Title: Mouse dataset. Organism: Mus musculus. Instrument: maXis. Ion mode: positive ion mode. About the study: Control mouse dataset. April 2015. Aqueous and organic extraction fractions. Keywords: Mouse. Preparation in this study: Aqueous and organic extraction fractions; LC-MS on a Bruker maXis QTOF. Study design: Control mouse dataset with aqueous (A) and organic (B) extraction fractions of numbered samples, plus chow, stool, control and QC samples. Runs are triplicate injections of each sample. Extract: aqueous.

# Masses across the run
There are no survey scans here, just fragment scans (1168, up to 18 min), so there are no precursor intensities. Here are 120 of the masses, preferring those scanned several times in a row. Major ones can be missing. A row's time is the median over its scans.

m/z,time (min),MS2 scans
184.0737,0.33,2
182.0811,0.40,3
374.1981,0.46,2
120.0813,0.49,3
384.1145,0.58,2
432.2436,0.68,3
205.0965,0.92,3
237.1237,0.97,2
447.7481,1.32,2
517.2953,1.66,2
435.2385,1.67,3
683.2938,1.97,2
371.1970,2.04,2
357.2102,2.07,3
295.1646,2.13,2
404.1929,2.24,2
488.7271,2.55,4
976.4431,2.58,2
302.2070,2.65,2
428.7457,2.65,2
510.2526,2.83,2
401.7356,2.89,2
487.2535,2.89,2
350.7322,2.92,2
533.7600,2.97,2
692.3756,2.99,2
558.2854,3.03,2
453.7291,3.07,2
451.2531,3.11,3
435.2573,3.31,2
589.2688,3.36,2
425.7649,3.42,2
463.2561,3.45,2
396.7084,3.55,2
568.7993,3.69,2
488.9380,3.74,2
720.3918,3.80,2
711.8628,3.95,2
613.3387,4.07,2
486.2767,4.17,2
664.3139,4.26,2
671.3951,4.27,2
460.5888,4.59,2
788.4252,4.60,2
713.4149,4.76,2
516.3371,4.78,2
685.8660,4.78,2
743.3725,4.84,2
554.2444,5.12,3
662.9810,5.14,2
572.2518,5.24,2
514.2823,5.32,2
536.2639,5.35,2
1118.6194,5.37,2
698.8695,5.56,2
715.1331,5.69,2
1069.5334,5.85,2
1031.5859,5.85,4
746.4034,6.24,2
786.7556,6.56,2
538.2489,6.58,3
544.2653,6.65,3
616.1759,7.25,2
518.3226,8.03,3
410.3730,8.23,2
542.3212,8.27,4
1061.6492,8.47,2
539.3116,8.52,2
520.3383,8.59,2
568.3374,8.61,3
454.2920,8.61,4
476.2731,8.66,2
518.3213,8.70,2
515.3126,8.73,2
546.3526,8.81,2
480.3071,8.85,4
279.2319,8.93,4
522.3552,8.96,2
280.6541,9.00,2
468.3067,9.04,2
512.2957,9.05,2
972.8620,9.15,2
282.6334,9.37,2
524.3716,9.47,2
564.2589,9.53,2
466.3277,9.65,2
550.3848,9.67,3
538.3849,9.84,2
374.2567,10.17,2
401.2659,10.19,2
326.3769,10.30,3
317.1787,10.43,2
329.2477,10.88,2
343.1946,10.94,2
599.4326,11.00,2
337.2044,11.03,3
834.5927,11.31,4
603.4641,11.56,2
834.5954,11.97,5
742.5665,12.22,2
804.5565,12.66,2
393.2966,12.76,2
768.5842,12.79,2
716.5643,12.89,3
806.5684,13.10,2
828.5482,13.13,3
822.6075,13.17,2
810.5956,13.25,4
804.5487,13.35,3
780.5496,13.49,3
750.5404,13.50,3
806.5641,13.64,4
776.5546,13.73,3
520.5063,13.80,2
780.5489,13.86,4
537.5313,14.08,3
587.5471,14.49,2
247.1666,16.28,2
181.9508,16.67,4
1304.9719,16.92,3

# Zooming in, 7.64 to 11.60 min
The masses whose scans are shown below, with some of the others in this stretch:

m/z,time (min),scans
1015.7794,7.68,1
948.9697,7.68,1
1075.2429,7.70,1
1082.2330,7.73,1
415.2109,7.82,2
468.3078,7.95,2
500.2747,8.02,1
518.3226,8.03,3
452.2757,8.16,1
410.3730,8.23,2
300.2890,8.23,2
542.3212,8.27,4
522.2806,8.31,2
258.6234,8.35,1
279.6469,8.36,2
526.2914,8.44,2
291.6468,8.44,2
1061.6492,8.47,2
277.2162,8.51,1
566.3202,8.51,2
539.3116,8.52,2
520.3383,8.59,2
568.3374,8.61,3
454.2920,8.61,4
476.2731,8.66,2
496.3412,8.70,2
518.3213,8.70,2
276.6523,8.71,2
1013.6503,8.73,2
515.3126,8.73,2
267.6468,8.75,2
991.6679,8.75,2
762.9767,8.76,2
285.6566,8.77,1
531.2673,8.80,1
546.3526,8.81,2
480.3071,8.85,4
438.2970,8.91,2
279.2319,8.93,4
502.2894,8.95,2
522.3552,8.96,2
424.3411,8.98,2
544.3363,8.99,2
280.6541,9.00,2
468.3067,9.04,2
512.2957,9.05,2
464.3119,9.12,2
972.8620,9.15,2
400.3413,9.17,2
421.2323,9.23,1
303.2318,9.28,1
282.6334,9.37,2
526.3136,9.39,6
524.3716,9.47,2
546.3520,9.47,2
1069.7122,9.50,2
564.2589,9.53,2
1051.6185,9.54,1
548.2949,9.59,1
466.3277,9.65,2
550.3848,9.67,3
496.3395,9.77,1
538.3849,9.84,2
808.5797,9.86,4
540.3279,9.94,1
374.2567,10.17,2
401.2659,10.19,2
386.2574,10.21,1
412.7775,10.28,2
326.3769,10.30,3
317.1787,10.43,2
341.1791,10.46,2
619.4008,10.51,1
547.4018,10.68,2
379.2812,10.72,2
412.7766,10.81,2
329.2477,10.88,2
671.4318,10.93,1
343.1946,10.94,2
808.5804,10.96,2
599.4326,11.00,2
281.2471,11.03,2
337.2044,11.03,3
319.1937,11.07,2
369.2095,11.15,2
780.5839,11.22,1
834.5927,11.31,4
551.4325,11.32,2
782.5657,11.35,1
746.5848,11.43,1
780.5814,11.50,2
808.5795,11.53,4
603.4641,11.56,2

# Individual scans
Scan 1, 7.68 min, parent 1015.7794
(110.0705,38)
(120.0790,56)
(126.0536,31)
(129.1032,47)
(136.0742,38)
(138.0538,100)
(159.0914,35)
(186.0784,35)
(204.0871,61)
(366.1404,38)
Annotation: No confident match or formula.

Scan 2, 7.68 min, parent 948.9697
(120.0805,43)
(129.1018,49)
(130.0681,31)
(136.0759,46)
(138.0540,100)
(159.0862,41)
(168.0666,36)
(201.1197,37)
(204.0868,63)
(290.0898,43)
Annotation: Not annotated.

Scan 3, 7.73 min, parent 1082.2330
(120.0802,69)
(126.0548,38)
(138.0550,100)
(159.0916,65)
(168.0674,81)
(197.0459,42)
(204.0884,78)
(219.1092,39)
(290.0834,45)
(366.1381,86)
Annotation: Not annotated.

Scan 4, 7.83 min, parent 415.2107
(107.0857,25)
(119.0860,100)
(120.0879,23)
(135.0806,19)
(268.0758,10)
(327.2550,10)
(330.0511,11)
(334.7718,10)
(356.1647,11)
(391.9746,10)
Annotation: Composition C24H31O6+; not identified further. This scan alone may not settle the call. (p = 0.91).
Fragment ions: 107.0857: C8H11+; 119.0860: C9H11+; 135.0806: C9H11O+
Chance of each structure for C24H30O6 [M+H]+: 0.14 Dimethyldibenzylidene sorbitol, Cc1ccc(C2OC3COC(c4ccc(C)c(C)c4)OC3C(C(O)CO)O2)cc1C; 0.09 CCc1ccc(C2OC3COC(c4ccc(CC)cc4)OC3C(C(O)CO)O2)cc1; 0.77 other

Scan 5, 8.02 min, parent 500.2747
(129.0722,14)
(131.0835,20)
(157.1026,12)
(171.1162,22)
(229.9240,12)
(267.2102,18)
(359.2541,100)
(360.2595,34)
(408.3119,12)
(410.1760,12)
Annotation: [M+H]+ of LPE 20:5, C25H42NO7P (rule-based lipid annotation).
Fragment ions: 171.1162: C13H15+; 267.2102: C20H27+; 408.3119: C24H42NO4+ (CHO3P lost)

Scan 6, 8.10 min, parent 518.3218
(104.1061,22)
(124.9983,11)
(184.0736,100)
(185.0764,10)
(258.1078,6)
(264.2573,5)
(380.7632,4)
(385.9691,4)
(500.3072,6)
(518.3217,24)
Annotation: Tentatively the lipid LPC 18:3 (C26H48NO7P, [M+H]+). (p = 0.59).
Fragment ions: 104.1061: C5H14NO+; 184.0736: C5H15NO4P+; 258.1078: C8H21NO6P+; 518.3217: C26H49NO7P+ precursor

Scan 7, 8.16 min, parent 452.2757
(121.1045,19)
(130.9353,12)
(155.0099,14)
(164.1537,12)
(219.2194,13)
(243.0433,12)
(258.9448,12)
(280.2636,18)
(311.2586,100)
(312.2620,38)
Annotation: Level 3: LPE 16:1 | C21H42NO7P | [M+H]+.
Fragment ions: 155.0099: C3H8O5P+; 280.2636: C18H34NO+; 311.2586: C19H35O3+

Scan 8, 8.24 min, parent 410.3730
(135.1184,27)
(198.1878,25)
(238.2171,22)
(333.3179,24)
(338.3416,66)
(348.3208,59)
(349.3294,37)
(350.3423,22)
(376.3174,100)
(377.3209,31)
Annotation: No confident match or formula.

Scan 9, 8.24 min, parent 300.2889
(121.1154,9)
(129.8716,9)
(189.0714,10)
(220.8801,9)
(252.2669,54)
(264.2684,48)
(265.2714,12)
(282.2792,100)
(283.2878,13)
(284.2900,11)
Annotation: Tentatively the lipid SPB 18:1;O2 (C18H37NO2, [M+H]+). (p = 0.58).
Fragment ions: 252.2669: C17H34N+ (CH4O2 lost); 264.2684: C18H34N+ (2 H2O lost); 282.2792: C18H36NO+ (H2O lost)

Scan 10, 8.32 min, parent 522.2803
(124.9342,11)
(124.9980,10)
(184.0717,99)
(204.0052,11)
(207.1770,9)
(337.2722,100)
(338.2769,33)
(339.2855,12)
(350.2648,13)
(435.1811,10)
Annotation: Likely formula C24H44NO9P ([M+H]+, ion C24H45NO9P+). (p = 0.77).
Fragment ions: 184.0717: C5H15NO4P+; 204.0052: C6H7NO5P+; 337.2722: C21H37O3+

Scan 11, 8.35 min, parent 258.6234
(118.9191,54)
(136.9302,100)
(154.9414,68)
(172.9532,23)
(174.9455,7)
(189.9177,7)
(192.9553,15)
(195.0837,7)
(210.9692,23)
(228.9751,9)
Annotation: Reads as inorganic or metal-containing ion. (p = 0.80)

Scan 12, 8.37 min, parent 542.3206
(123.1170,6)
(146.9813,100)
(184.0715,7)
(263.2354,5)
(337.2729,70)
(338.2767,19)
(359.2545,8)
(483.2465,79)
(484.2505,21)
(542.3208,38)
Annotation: Likely formula C26H50NO7P ([M+Na]+, ion C26H50NNaO7P+). (p = 0.98).
Fragment ions: 123.1170: C9H15+; 146.9813: C2H5NaO4P+; 359.2545: C21H36NaO3+; 483.2465: C23H41NaO7P+ (C3H9N lost); 542.3208: C26H50NNaO7P+ precursor

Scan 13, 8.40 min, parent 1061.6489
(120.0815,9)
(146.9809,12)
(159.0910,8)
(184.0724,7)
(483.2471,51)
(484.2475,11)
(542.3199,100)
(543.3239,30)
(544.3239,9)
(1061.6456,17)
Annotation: Ion formula probably C52H100N2NaO14P2+. Some main peaks are unassigned, so the spectrum may be mixed.

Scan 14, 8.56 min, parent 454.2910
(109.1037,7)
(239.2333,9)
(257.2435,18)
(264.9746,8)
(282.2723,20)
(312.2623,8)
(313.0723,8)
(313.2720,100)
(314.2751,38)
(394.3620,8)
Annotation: lysophosphatidylethanolamine; LPE 16:0; C21H44NO7P; [M+H]+. The spectrum gives chain length, not branching or attachment site.
Fragment ions: 313.2720: C19H37O3+

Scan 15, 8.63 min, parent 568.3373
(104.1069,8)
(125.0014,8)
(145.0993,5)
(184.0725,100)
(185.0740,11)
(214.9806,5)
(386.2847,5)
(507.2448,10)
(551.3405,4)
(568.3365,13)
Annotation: Level 3: LPC 22:6 | C30H50NO7P | [M+H]+. Double-bond position and branching are not determined.
Fragment ions: 104.1069: C5H14NO+; 184.0725: C5H15NO4P+; 386.2847: C28H36N+; 568.3365: C30H51NO7P+ precursor

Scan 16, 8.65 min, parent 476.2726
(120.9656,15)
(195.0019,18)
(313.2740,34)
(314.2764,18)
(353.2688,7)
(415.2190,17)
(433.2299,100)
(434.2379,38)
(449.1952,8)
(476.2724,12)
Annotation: Comes out with scan 14, and the two masses fit one molecule, C21H44NO7P, as [M+H]+ there and [M+Na]+ here. [M+Na]+ of C21H44NO7P. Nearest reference: LPE 16:0; the fit is partial.
Fragment ions: 195.0019: C3H9NaO6P+; 313.2740: C19H37O3+; 415.2190: C19H37NaO6P+ (C2H7NO lost); 433.2299: C19H39NaO7P+ (C2H5N lost); 476.2724: C21H44NNaO7P+ precursor

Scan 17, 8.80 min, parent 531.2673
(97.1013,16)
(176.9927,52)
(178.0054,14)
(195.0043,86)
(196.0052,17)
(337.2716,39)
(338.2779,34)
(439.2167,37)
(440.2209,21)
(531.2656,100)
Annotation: Ion formula probably C24H45NaO9P+.

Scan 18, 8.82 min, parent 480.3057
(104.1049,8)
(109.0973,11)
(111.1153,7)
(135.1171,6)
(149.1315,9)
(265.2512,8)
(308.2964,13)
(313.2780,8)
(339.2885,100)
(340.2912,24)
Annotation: Level 3: LPE 18:1 | C23H46NO7P | [M+H]+. The chain is known only by its carbons and double bonds.
Fragment ions: 135.1171: C10H15+; 149.1315: C11H17+; 265.2512: C18H33O+; 308.2964: C20H38NO+; 339.2885: C21H39O3+

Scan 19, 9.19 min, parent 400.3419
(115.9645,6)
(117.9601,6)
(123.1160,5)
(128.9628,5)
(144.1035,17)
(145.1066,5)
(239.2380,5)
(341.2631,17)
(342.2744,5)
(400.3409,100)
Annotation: Composition C23H46NO4+; not identified further.

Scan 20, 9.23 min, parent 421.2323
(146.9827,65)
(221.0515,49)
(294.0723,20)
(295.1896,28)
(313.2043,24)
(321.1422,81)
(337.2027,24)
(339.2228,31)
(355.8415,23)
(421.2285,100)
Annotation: [M+Na]+ of C18H39O7P; best candidate, uncertain: Tri(butoxyethyl)phosphate, CCCCOCCOP(=O)(OCCOCCCC)OCCOCCCC.

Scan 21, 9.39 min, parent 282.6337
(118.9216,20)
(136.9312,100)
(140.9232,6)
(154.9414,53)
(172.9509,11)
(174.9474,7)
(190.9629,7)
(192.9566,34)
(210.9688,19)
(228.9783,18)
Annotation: Reads as inorganic or metal-containing ion. (p = 0.80)

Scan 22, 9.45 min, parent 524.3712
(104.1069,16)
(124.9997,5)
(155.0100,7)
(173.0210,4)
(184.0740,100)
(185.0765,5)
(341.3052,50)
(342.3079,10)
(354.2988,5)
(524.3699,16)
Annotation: lysophosphatidylcholine; LPC 18:0; C26H54NO7P; [M+H]+. The spectrum gives chain length, not branching or attachment site.
Fragment ions: 104.1069: C5H14NO+; 124.9997: C2H6O4P+; 155.0100: C3H8O5P+; 173.0210: C3H10O6P+; 341.3052: C21H41O3+; 354.2988: C21H40NO3+; 524.3699: C26H55NO7P+ precursor

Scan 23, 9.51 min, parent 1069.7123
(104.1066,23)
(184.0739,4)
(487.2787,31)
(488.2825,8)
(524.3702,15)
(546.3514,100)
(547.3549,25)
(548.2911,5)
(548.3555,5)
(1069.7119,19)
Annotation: Elutes with scan 22, and together they fit one molecule, C26H54NO7P, as [M+H]+ there and [2M+Na]+ here. That would make the ion C52H108N2NaO14P2+.

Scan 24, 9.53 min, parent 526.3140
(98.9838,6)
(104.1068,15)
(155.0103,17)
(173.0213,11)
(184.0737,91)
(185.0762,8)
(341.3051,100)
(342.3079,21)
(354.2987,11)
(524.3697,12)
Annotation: Tentatively the lipid LPS 18:0 (C24H48NO9P, [M+H]+). (p = 0.58).
Fragment ions: 98.9838: H4O4P+; 104.1068: C5H14NO+; 155.0103: C3H8O5P+; 173.0213: C3H10O6P+; 184.0737: C5H15NO4P+; 341.3051: C21H41O3+; 354.2987: C21H40NO3+

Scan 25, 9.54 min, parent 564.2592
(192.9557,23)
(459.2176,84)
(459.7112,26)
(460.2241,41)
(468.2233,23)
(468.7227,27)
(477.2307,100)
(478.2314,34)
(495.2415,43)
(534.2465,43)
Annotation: Neutral losses: CH2O to 534.2465.

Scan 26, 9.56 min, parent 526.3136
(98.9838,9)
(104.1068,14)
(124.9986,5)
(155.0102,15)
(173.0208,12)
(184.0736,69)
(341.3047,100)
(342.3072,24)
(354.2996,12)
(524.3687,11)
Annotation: Tentatively the lipid LPS 18:0 (C24H48NO9P, [M+H]+). (p = 0.58).
Fragment ions: 98.9838: H4O4P+; 104.1068: C5H14NO+; 124.9986: C2H6O4P+; 155.0102: C3H8O5P+; 173.0208: C3H10O6P+; 184.0736: C5H15NO4P+; 341.3047: C21H41O3+; 354.2996: C21H40NO3+

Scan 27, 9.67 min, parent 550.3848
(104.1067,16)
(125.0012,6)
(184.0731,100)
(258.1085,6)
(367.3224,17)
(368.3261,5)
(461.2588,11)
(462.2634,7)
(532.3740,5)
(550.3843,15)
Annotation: Tentatively the lipid LPC 20:1 (C28H56NO7P, [M+H]+). (p = 0.57).
Fragment ions: 104.1067: C5H14NO+; 184.0731: C5H15NO4P+; 258.1085: C8H21NO6P+; 532.3740: C28H55NO6P+ (H2O lost); 550.3843: C28H57NO7P+ precursor

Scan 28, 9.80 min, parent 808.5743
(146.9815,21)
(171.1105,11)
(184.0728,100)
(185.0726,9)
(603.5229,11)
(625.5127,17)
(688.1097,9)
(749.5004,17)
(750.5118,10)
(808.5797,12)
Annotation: Ion formula probably C42H83NO11P+. This scan alone may not settle the call. (p = 0.64).
Fragment ions: 184.0728: C5H15NO4P+; 749.5004: C39H74O11P+ (C3H9N lost)
Chance of each structure: 0.23 CCCCCCCCCCCCCCCC(=O)OCC(COP(=O)([O-])OCC[N+](C)(C)C)OC(=O)CCCCCCCC1OOC(CCCCCCCC)O1 as [M+H]+; 0.03 CCCCCCCCCCCCCCCC(=O)OCC(COP(=O)(O)OCC[N+](C)(C)C)OC(=O)CCCCCCCC1OOOC1CCCCCCCC as [M]+; 0.74 other

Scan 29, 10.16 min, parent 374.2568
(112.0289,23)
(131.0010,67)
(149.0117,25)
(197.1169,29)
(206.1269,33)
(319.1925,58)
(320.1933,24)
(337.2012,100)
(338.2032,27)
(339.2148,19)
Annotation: No confident match or formula.

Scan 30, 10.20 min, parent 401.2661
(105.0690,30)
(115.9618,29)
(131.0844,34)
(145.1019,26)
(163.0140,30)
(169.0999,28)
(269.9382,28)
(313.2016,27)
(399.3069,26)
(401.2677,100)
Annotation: Ion formula probably C25H37O4+. This scan alone may not settle the call. Some main peaks are unassigned, so the spectrum may be mixed.

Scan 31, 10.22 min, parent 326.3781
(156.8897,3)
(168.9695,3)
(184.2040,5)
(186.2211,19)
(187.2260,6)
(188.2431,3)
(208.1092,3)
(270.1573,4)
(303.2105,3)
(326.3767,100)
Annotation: [M]+ of C22H48N; a weak lead is Didecyl-dimethylammonium, CCCCCCCCCC[N+](C)(C)CCCCCCCCCC or something close to it.

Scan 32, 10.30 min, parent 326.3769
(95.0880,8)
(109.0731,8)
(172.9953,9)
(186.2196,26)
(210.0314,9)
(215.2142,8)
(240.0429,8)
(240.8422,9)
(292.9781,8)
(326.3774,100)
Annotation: Ion formula probably C22H48N+.

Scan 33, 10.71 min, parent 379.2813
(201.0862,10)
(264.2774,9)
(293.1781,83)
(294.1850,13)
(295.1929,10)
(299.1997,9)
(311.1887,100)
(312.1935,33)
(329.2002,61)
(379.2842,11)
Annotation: Ion formula probably C23H39O4+. This scan alone may not settle the call. Some main peaks are unassigned, so the spectrum may be mixed.

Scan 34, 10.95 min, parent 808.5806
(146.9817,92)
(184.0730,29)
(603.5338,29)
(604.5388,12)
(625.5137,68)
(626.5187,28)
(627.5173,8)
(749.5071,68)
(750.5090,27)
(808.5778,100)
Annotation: Composition C44H84NNaO8P+; not identified further. (p = 0.95). Likely class: Glycerophospholipids.
Fragment ions: 146.9817: C2H5NaO4P+; 749.5071: C41H75NaO8P+ (C3H9N lost); 808.5778: C44H84NNaO8P+ precursor

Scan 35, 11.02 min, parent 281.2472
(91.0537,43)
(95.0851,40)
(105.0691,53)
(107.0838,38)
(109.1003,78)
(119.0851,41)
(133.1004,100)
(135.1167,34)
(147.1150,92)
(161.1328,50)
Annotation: Composition C18H33O2+; not identified further. This scan alone may not settle the call. (p = 0.98).
Fragment ions: 91.0537: C7H7+; 95.0851: C7H11+; 105.0691: C8H9+; 109.1003: C8H13+; 119.0851: C9H11+; 133.1004: C10H13+; 135.1167: C10H15+

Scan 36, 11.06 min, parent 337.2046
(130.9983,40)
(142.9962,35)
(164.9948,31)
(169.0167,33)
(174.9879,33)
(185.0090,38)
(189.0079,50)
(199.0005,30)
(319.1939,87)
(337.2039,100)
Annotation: Neutral losses: H2O to 319.1939.

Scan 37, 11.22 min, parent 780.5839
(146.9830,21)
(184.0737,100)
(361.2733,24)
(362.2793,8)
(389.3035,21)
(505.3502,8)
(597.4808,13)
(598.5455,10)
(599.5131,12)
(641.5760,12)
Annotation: Ion formula probably C45H83NO7P+. (p = 0.59).
Fragment ions: 146.9830: C4H4O4P+; 184.0737: C5H15NO4P+; 361.2733: C23H37O3+; 389.3035: C25H41O3+; 597.4808: C32H70O7P+

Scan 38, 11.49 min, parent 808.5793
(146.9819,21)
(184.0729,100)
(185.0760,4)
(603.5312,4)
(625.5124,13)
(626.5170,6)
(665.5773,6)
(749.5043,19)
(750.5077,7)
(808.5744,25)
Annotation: Ion formula probably C44H84NNaO8P+. This scan alone may not settle the call. (p = 0.80).
Fragment ions: 146.9819: C2H5NaO4P+; 749.5043: C41H75NaO8P+ (C3H9N lost); 808.5744: C44H84NNaO8P+ precursor

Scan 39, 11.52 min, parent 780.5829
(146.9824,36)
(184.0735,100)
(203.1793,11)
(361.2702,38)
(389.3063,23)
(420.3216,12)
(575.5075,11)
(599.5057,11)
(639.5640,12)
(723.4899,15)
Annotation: Neutral losses: C2H8NO4P to 639.5640.

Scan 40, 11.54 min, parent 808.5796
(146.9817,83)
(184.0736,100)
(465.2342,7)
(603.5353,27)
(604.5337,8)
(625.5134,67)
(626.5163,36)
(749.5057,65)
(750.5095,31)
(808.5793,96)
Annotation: Ion formula probably C44H84NNaO8P+. (p = 0.82). Likely class: Glycerophospholipids. This scan alone may not settle the call.
Fragment ions: 146.9817: C2H5NaO4P+; 465.2342: C23H39NaO6P+; 749.5057: C41H75NaO8P+ (C3H9N lost); 808.5793: C44H84NNaO8P+ precursor

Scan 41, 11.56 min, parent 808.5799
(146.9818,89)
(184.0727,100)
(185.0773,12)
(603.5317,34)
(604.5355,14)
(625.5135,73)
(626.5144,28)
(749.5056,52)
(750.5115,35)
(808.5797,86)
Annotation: Ion formula probably C44H84NNaO8P+. (p = 0.77). Likely class: Glycerophospholipids. This scan alone may not settle the call.
Fragment ions: 146.9818: C2H5NaO4P+; 749.5056: C41H75NaO8P+ (C3H9N lost); 750.5115: C41H76NaO8P+•; 808.5797: C44H84NNaO8P+ precursor

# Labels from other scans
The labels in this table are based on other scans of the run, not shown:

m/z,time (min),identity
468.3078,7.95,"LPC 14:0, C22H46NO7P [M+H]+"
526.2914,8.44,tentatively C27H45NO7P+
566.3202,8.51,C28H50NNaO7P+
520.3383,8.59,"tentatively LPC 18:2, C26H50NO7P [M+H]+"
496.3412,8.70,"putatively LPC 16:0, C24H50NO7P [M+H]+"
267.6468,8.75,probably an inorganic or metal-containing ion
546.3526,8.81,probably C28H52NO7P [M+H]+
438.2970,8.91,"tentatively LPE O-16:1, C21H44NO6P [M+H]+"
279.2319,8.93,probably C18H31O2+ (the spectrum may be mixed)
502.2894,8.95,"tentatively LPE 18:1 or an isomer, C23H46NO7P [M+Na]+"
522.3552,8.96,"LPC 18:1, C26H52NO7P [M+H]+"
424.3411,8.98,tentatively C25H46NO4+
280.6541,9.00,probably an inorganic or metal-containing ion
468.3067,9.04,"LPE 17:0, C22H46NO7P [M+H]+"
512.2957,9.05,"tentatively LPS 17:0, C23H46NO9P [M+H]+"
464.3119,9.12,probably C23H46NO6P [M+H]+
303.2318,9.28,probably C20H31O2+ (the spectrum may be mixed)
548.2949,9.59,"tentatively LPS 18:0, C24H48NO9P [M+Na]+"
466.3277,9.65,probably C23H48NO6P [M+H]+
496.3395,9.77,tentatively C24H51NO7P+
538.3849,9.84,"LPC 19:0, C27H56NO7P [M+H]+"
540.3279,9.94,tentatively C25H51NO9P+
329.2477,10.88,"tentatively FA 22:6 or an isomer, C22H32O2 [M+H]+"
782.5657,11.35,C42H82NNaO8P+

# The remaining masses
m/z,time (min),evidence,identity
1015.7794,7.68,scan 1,unknown
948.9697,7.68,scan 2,unknown
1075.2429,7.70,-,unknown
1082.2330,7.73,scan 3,unknown
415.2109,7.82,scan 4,probably C24H31O6+
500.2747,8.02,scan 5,"LPE 20:5, C25H42NO7P [M+H]+"
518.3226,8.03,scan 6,"tentatively LPC 18:3, C26H48NO7P [M+H]+"
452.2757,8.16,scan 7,"LPE 16:1, C21H42NO7P [M+H]+"
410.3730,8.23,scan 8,unknown
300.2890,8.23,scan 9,"tentatively SPB 18:1;O2, C18H37NO2 [M+H]+"
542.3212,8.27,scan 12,probably C26H50NO7P [M+Na]+
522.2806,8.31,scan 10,probably C24H44NO9P [M+H]+
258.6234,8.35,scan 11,probably an inorganic or metal-containing ion
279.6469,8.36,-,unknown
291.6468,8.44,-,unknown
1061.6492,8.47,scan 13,tentatively C52H100N2NaO14P2+ (the spectrum may be mixed)
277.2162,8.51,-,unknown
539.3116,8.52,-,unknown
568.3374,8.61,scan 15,"LPC 22:6, C30H50NO7P [M+H]+"
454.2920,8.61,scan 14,"LPE 16:0, C21H44NO7P [M+H]+"
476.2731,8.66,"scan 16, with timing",probably [M+Na]+ of the molecule that gives 454.2920 (LPE 16:0)
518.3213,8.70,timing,probably [M+Na]+ of the molecule that gives 496.3412 (putatively LPC 16:0)
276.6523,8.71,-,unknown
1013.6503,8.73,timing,probably [2M+Na]+ of the molecule that gives 496.3412 (putatively LPC 16:0)
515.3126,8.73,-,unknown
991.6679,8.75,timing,probably [2M+H]+ of the molecule that gives 496.3412 (putatively LPC 16:0)
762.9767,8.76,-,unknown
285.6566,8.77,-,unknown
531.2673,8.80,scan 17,tentatively C24H45NaO9P+
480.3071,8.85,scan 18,"LPE 18:1, C23H46NO7P [M+H]+"
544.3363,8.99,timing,probably [M+Na]+ of the molecule that gives 522.3552 (LPC 18:1)
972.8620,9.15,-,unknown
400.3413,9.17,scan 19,probably C23H46NO4+
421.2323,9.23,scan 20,"tentatively Tri(butoxyethyl)phosphate, C18H39O7P [M+Na]+, usually a lab contaminant"
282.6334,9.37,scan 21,probably an inorganic or metal-containing ion
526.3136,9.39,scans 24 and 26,"tentatively LPS 18:0, C24H48NO9P [M+H]+"
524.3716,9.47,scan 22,"LPC 18:0, C26H54NO7P [M+H]+"
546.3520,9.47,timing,probably [M+Na]+ of the molecule that gives 524.3716 (LPC 18:0)
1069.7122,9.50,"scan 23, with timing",probably [2M+Na]+ of the molecule that gives 524.3716 (LPC 18:0)
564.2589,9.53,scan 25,unknown
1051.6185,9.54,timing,probably [2M+H]+ of the molecule that gives 548.2949 (tentatively LPS 18:0)
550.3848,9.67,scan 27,"tentatively LPC 20:1, C28H56NO7P [M+H]+"
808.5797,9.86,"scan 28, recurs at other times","tentatively C42H83NO11P+ (perhaps background, or a peak's tail)"
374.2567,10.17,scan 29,unknown
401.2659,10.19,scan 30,tentatively C25H37O4+ (the spectrum may be mixed)
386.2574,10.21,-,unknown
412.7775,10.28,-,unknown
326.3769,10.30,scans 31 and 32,"tentatively Didecyl-dimethylammonium or an isomer, C22H48N [M]+, usually a lab contaminant"
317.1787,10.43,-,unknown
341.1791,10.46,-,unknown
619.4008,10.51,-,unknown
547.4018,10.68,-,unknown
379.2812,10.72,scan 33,tentatively C23H39O4+ (the spectrum may be mixed)
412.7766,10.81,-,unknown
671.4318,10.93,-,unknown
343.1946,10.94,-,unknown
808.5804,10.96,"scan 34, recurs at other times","C44H84NNaO8P+ (perhaps background, or a peak's tail)"
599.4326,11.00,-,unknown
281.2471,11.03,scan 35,probably C18H33O2+
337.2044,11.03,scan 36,unknown
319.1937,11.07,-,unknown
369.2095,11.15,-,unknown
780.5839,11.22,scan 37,tentatively C45H83NO7P+
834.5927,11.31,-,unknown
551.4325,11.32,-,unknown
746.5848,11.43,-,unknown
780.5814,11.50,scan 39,unknown
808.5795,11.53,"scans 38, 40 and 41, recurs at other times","tentatively C44H84NNaO8P+ (perhaps background, or a peak's tail)"
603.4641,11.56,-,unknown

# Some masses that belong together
- At 8.61 min, 2 masses probably come from one molecule, LPE 16:0 (C21H44NO7P): 454.2920 [M+H]+ and 476.2731 [M+Na]+.
- At 8.70 min, 4 masses probably come from one molecule, putatively LPC 16:0 (C24H50NO7P): 496.3412 [M+H]+, 518.3213 [M+Na]+, 991.6679 [2M+H]+ and 1013.6503 [2M+Na]+.
- At 8.96 min, 2 masses probably come from one molecule, LPC 18:1 (C26H52NO7P): 522.3552 [M+H]+ and 544.3363 [M+Na]+.
- At 9.47 min, 3 masses probably come from one molecule, LPC 18:0 (C26H54NO7P): 524.3716 [M+H]+, 546.3520 [M+Na]+ and 1069.7122 [2M+Na]+.
- At 9.59 min, 2 masses probably come from one molecule, tentatively LPS 18:0 (C24H48NO9P): 548.2949 [M+Na]+ and 1051.6185 [2M+H]+.